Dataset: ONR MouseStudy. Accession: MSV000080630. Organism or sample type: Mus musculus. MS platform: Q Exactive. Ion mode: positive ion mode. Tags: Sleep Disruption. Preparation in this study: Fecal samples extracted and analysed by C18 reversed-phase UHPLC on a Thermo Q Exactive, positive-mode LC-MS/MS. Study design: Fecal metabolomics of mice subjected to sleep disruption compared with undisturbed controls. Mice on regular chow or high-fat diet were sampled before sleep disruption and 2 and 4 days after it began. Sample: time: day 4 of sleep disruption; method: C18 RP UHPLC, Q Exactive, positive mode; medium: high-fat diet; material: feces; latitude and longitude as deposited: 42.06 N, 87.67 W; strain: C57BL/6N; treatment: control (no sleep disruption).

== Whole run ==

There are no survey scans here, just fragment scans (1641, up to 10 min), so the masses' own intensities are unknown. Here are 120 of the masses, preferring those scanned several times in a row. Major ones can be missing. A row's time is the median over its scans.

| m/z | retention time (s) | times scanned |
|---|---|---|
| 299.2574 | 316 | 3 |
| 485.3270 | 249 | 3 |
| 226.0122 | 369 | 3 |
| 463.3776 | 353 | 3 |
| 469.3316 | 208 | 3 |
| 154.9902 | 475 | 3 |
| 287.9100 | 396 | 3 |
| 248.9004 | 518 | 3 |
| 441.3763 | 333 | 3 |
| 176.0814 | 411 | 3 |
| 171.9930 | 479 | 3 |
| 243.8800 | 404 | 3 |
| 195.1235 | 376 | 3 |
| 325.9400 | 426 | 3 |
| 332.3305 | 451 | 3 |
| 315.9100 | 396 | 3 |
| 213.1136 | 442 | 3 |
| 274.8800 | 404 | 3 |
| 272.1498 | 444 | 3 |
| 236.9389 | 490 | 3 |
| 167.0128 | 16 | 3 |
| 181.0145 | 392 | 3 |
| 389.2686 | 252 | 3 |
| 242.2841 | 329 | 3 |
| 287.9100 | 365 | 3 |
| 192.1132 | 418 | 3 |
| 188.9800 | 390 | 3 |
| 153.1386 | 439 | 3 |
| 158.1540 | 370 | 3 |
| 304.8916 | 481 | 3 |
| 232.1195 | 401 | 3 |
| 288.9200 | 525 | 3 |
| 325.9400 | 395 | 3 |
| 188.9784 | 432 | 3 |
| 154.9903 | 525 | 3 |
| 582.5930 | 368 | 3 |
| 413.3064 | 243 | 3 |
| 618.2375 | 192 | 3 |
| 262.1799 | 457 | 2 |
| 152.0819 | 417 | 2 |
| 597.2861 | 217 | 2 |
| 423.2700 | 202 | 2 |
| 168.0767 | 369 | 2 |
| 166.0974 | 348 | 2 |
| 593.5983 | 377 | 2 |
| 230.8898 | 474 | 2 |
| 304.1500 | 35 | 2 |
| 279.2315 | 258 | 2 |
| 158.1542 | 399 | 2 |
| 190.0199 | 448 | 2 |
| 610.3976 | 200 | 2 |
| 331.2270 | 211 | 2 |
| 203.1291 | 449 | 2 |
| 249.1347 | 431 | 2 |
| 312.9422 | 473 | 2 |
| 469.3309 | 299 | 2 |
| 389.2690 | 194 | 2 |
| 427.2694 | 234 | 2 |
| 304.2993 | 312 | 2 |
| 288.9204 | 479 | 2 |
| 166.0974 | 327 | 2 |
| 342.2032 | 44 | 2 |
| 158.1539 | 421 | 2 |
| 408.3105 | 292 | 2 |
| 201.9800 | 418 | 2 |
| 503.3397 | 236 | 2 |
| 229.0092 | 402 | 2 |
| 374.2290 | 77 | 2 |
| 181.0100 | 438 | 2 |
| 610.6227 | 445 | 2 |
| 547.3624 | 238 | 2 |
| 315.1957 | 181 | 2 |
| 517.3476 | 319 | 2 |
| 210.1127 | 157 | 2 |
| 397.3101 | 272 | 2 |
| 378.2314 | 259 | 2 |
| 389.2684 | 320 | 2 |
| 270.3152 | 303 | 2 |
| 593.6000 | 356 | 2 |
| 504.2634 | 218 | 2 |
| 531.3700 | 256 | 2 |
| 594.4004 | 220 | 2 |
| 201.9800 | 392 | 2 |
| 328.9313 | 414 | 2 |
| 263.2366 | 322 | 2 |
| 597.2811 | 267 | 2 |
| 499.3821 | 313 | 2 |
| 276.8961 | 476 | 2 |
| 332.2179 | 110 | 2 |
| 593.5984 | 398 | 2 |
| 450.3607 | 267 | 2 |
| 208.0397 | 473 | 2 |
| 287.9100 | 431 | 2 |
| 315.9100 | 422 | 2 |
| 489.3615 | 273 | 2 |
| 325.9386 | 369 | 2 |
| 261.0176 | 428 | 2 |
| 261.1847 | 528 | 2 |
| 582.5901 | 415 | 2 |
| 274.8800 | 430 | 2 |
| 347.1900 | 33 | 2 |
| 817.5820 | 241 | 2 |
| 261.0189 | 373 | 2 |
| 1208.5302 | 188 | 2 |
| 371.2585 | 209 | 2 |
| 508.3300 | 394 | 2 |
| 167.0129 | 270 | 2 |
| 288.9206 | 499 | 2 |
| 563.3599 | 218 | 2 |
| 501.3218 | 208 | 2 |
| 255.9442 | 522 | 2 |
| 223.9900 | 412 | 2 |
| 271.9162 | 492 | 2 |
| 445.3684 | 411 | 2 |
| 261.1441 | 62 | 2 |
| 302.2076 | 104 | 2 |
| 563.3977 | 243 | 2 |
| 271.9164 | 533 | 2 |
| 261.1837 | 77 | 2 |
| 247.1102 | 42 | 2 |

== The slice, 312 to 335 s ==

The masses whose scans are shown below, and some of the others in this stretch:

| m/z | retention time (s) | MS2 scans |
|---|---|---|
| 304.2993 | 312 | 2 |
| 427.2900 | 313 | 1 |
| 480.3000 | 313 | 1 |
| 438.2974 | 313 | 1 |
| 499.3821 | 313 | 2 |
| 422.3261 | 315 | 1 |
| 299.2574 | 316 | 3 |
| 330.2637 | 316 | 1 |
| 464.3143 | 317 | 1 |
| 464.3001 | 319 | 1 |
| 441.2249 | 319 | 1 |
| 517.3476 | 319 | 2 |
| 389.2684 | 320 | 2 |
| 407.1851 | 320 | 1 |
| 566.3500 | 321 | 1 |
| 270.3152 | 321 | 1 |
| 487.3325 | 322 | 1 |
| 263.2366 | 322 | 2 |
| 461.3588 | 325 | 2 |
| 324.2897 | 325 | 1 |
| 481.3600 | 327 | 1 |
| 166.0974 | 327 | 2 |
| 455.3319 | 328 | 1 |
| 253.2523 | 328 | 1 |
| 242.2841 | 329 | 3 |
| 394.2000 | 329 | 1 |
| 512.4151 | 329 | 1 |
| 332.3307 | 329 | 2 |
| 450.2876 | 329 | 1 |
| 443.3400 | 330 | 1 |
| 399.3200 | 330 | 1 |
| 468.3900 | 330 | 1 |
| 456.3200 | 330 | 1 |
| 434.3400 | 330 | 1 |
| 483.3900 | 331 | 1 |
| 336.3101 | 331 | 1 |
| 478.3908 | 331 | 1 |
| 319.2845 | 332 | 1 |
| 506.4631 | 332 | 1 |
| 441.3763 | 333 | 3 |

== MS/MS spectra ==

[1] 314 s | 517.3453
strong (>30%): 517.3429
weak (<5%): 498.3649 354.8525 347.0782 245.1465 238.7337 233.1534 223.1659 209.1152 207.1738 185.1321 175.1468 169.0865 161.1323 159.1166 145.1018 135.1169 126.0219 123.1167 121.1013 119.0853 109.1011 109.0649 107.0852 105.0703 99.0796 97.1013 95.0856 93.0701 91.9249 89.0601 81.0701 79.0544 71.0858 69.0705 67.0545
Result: Fragments with one fitting formula: 161.1323 C12H17+, 159.1166 C12H15+, 145.1018 C11H13+, 135.1169 C10H15+, 123.1167 C9H15+, 121.1013 C9H13+, 119.0853 C9H11+, 109.1011 C8H13+, 107.0852 C8H11+, 105.0703 C8H9+, 97.1013 C7H13+, 95.0856 C7H11+, 93.0701 C7H9+, 89.0601 C4H9O2+, 81.0701 C6H9+, 79.0544 C6H7+, 71.0858 C5H11+, 69.0705 C5H9+, 67.0545 C5H7+. Possible markers: 89.0601 (polyethylene glycol unit). Candidate ion formulas, none certain: C30H49N2O3S+ 0.16. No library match.

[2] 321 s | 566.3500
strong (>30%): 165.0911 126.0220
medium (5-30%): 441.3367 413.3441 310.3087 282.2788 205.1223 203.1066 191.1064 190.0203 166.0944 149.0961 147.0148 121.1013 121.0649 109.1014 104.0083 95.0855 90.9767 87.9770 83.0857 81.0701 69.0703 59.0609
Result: Fragments with one fitting formula: 121.1013 C9H13+, 109.1014 C8H13+, 95.0855 C7H11+, 83.0857 C6H11+, 81.0701 C6H9+, 69.0703 C5H9+, 59.0609 C2H7N2+. Formula: undetermined. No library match.

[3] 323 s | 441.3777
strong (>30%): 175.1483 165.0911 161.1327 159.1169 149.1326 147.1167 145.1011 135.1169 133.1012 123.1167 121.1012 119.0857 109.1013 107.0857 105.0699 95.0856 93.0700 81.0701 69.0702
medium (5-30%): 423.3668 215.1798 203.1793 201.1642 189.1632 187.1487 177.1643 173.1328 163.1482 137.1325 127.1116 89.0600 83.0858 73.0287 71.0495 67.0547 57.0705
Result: Mass differences fit H2O to 423.3668. Fragments with one fitting formula: 173.1328 C13H17+, 163.1482 C12H19+, 161.1327 C12H17+, 159.1169 C12H15+, 149.1326 C11H17+, 147.1167 C11H15+, 145.1011 C11H13+, 137.1325 C10H17+, 135.1169 C10H15+, 133.1012 C10H13+, 123.1167 C9H15+, 121.1012 C9H13+, 119.0857 C9H11+, 109.1013 C8H13+, 107.0857 C8H11+, 105.0699 C8H9+, 95.0856 C7H11+, 93.0700 C7H9+, 89.0600 C4H9O2+, 83.0858 C6H11+, 81.0701 C6H9+, 73.0287 C3H5O2+, 71.0495 C4H7O+, 69.0702 C5H9+, 67.0547 C5H7+, 57.0705 C4H9+. Possible markers: 89.0600 (polyethylene glycol unit). Formula: undetermined. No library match.

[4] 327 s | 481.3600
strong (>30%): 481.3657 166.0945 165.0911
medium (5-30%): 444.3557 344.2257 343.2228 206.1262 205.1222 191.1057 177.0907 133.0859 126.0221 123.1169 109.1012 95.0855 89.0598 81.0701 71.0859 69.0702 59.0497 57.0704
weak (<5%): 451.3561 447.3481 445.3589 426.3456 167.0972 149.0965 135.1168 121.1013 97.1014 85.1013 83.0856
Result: Fragments with one fitting formula: 149.0965 C10H13O+, 123.1169 C9H15+, 121.1013 C9H13+, 109.1012 C8H13+, 97.1014 C7H13+, 95.0855 C7H11+, 89.0598 C4H9O2+, 85.1013 C6H13+, 83.0856 C6H11+, 81.0701 C6H9+, 71.0859 C5H11+, 69.0702 C5H9+, 59.0497 C3H7O+, 57.0704 C4H9+. Formula: undetermined. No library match.

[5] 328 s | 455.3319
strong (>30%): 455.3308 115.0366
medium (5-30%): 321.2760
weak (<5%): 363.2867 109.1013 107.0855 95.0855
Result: Fragments with one fitting formula: 109.1013 C8H13+, 107.0855 C8H11+, 95.0855 C7H11+. Formula: undetermined. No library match.

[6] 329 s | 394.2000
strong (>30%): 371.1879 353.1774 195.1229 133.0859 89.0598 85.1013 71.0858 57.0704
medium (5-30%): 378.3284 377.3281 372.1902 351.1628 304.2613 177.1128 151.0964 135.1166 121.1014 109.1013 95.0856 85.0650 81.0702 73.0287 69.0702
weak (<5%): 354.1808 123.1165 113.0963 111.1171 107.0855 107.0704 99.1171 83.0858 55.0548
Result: Fragments with one fitting formula: 135.1166 C10H15+, 121.1014 C9H13+, 109.1013 C8H13+, 95.0856 C7H11+, 89.0598 C4H9O2+, 85.1013 C6H13+, 81.0702 C6H9+, 73.0287 C3H5O2+, 71.0858 C5H11+, 69.0702 C5H9+, 57.0704 C4H9+. Possible markers: 89.0598 (polyethylene glycol unit). Formula: undetermined. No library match.

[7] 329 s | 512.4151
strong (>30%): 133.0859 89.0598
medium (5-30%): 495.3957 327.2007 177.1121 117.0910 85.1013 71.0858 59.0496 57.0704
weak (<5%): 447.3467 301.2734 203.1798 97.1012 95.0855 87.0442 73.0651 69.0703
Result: Tentatively Dodecylheptaglycol, CCCCCCCCCCCCOCCOCCOCCOCCOCCOCCOCCO or a related isomer (C26H54O8, [M+NH4]+). Likely class: Organooxygen compounds.
Fragment ions: 57.0704 C4H9+; 59.0496 C3H7O+; 69.0703 C5H9+; 71.0858 C5H11+; 73.0651 C4H9O+; 85.1013 C6H13+; 87.0442 C4H7O2+; 89.0598 C4H9O2+; 95.0855 C7H11+; 97.1012 C7H13+; 117.0910 C6H13O2+; 133.0859 C6H13O3+; 177.1121 C8H17O4+; 203.1798 C15H23+; 327.2007 C14H31O8+

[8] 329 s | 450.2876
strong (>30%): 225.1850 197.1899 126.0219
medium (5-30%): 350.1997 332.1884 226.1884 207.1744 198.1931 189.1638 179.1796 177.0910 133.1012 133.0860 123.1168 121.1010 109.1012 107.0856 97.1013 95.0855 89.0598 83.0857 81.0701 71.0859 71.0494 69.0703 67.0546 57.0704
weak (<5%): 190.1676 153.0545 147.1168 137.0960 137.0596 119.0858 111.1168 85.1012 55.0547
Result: Fragments with one fitting formula: 133.1012 C10H13+, 123.1168 C9H15+, 121.1010 C9H13+, 109.1012 C8H13+, 107.0856 C8H11+, 97.1013 C7H13+, 95.0855 C7H11+, 89.0598 C4H9O2+, 83.0857 C6H11+, 81.0701 C6H9+, 71.0859 C5H11+, 69.0703 C5H9+, 67.0546 C5H7+, 57.0704 C4H9+. Candidate ion formulas, none certain: C22H44NO6S+ 0.41. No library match.

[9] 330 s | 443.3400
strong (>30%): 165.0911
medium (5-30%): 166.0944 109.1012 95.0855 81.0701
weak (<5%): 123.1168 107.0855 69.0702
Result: Fragments with one fitting formula: 109.1012 C8H13+, 95.0855 C7H11+, 81.0701 C6H9+. Formula: undetermined. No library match.

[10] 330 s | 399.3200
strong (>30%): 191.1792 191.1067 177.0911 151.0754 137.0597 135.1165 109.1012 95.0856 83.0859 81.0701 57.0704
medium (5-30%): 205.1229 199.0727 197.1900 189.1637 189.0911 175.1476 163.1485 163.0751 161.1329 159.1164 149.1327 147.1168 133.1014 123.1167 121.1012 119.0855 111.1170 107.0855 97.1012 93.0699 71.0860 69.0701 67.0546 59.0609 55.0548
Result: Fragments with one fitting formula: 163.1485 C12H19+, 161.1329 C12H17+, 159.1164 C12H15+, 149.1327 C11H17+, 147.1168 C11H15+, 135.1165 C10H15+, 133.1014 C10H13+, 123.1167 C9H15+, 121.1012 C9H13+, 119.0855 C9H11+, 111.1170 C8H15+, 109.1012 C8H13+, 107.0855 C8H11+, 97.1012 C7H13+, 95.0856 C7H11+, 93.0699 C7H9+, 83.0859 C6H11+, 81.0701 C6H9+, 71.0860 C5H11+, 69.0701 C5H9+, 67.0546 C5H7+, 59.0609 C2H7N2+, 57.0704 C4H9+, 55.0548 C4H7+. Candidate ion formulas, none certain: C22H43N2O4+ 0.34. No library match.

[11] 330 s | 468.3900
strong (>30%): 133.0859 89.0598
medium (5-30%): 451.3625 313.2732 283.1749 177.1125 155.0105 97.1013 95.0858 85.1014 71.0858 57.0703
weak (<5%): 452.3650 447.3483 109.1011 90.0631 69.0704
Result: Tentatively Hexaethylene glycol monododecyl ether, CCCCCCCCCCCCOCCOCCOCCOCCOCCOCCO or a related isomer (C24H50O7, [M+NH4]+). Likely class: Organooxygen compounds.
Fragment ions: 57.0703 C4H9+; 69.0704 C5H9+; 71.0858 C5H11+; 85.1014 C6H13+; 95.0858 C7H11+; 97.1013 C7H13+; 109.1011 C8H13+; 283.1749 C12H27O7+; 451.3625 C24H51O7+

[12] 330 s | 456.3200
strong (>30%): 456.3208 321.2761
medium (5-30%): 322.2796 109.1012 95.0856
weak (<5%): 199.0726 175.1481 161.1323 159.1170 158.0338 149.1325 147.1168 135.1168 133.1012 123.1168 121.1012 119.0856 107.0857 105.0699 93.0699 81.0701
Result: Fragments with one fitting formula: 159.1170 C12H15+, 147.1168 C11H15+, 135.1168 C10H15+, 133.1012 C10H13+, 123.1168 C9H15+, 121.1012 C9H13+, 119.0856 C9H11+, 109.1012 C8H13+, 107.0857 C8H11+, 95.0856 C7H11+, 93.0699 C7H9+, 81.0701 C6H9+. Formula: undetermined. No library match.

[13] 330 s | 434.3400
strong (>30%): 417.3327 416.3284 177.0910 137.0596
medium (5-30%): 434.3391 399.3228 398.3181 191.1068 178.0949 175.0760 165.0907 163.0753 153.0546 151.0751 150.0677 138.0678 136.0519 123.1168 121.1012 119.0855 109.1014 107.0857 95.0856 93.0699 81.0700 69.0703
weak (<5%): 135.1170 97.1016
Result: Mass differences fit H2O to 416.3284, 2 H2O to 398.3181. Fragments with one fitting formula: 123.1168 C9H15+, 121.1012 C9H13+, 119.0855 C9H11+, 109.1014 C8H13+, 107.0857 C8H11+, 95.0856 C7H11+, 93.0699 C7H9+, 81.0700 C6H9+, 69.0703 C5H9+. Candidate ion formulas, none certain: C25H44N3O3+ 0.44. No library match.

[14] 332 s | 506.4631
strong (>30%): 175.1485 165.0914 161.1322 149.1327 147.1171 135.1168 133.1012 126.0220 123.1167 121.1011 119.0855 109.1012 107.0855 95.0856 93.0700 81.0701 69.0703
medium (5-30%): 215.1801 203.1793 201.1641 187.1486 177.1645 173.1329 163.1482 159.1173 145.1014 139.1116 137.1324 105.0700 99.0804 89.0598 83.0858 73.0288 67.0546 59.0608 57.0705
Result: Fragments with one fitting formula: 173.1329 C13H17+, 163.1482 C12H19+, 161.1322 C12H17+, 159.1173 C12H15+, 149.1327 C11H17+, 147.1171 C11H15+, 145.1014 C11H13+, 137.1324 C10H17+, 135.1168 C10H15+, 133.1012 C10H13+, 123.1167 C9H15+, 121.1011 C9H13+, 119.0855 C9H11+, 109.1012 C8H13+, 107.0855 C8H11+, 105.0700 C8H9+, 95.0856 C7H11+, 93.0700 C7H9+, 89.0598 C4H9O2+, 83.0858 C6H11+, 81.0701 C6H9+, 73.0288 C3H5O2+, 69.0703 C5H9+, 67.0546 C5H7+, 59.0608 C2H7N2+, 57.0705 C4H9+. Possible markers: 89.0598 (polyethylene glycol unit). Formula: undetermined. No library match.

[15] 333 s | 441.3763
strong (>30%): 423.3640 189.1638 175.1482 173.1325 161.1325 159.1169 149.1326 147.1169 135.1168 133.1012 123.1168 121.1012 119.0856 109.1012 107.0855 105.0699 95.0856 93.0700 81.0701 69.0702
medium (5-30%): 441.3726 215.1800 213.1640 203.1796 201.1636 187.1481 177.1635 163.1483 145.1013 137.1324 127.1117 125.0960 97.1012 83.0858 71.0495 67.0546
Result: Mass differences fit H2O to 423.3640. Candidate ion formulas, none certain: C27H53O2S+ 0.55. If right, neutral C27H52O2S, [M+H]+. Under C27H53O2S+: fragment formulas: 423.3640 C27H51OS+, 215.1800 C16H23+, 203.1796 C15H23+, 201.1636 C15H21+, 189.1638 C14H21+, 187.1481 C14H19+, 177.1635 C13H21+, 175.1482 C13H19+, 173.1325 C13H17+, 163.1483 C12H19+, 161.1325 C12H17+, 159.1169 C12H15+, 149.1326 C11H17+, 147.1169 C11H15+, 145.1013 C11H13+, 137.1324 C10H17+, 135.1168 C10H15+, 133.1012 C10H13+, 127.1117 C8H15O+, 125.0960 C8H13O+, 123.1168 C9H15+, 121.1012 C9H13+, 119.0856 C9H11+, 109.1012 C8H13+, 107.0855 C8H11+, 105.0699 C8H9+, 97.1012 C7H13+, 95.0856 C7H11+, 93.0700 C7H9+, 83.0858 C6H11+, 81.0701 C6H9+, 71.0495 C4H7O+, 69.0702 C5H9+, 67.0546 C5H7+. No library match.

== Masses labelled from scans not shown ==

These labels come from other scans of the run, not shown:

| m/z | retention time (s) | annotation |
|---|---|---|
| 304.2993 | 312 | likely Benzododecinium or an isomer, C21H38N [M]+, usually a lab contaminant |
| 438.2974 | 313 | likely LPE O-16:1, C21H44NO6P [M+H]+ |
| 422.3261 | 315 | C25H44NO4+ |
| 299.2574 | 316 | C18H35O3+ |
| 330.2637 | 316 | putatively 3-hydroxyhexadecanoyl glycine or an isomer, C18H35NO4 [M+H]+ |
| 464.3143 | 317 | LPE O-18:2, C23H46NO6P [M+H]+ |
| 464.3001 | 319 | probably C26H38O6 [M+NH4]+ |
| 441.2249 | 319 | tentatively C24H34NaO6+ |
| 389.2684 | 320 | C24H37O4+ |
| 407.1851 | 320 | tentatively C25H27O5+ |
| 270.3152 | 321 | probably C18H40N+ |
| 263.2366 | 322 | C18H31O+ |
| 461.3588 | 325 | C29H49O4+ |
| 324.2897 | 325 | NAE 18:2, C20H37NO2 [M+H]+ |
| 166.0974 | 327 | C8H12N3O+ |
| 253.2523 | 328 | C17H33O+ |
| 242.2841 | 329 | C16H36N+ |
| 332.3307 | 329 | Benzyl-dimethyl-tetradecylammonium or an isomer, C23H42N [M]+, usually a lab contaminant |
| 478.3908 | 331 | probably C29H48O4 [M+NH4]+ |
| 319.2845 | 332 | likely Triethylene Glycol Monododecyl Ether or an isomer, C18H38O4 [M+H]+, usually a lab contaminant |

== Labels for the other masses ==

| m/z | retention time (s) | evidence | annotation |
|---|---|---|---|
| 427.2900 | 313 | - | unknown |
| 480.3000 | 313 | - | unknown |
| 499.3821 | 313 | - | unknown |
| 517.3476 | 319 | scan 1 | unknown |
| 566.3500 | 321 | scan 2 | unknown |
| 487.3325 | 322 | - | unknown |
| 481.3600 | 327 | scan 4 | unknown |
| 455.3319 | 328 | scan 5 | unknown |
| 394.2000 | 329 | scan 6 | unknown |
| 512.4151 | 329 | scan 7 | tentatively Dodecylheptaglycol or an isomer, C26H54O8 [M+NH4]+, usually a lab contaminant |
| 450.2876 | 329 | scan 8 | unknown |
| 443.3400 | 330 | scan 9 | unknown |
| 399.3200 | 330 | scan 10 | unknown |
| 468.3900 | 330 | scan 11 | tentatively Hexaethylene glycol monododecyl ether or an isomer, C24H50O7 [M+NH4]+, usually a lab contaminant |
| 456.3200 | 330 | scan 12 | unknown |
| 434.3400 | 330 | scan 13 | unknown |
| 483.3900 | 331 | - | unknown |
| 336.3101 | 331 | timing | probably [M+NH4]+ of the molecule that gives 319.2845 (likely Triethylene Glycol Monododecyl Ether or an isomer), usually a lab contaminant |
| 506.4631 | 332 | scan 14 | unknown |
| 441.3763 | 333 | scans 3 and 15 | unknown |

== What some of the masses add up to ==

- At 332 s, 2 masses probably come from one molecule, likely Triethylene Glycol Monododecyl Ether or an isomer (C18H38O4), usually a lab contaminant: 319.2845 [M+H]+ and 336.3101 [M+NH4]+.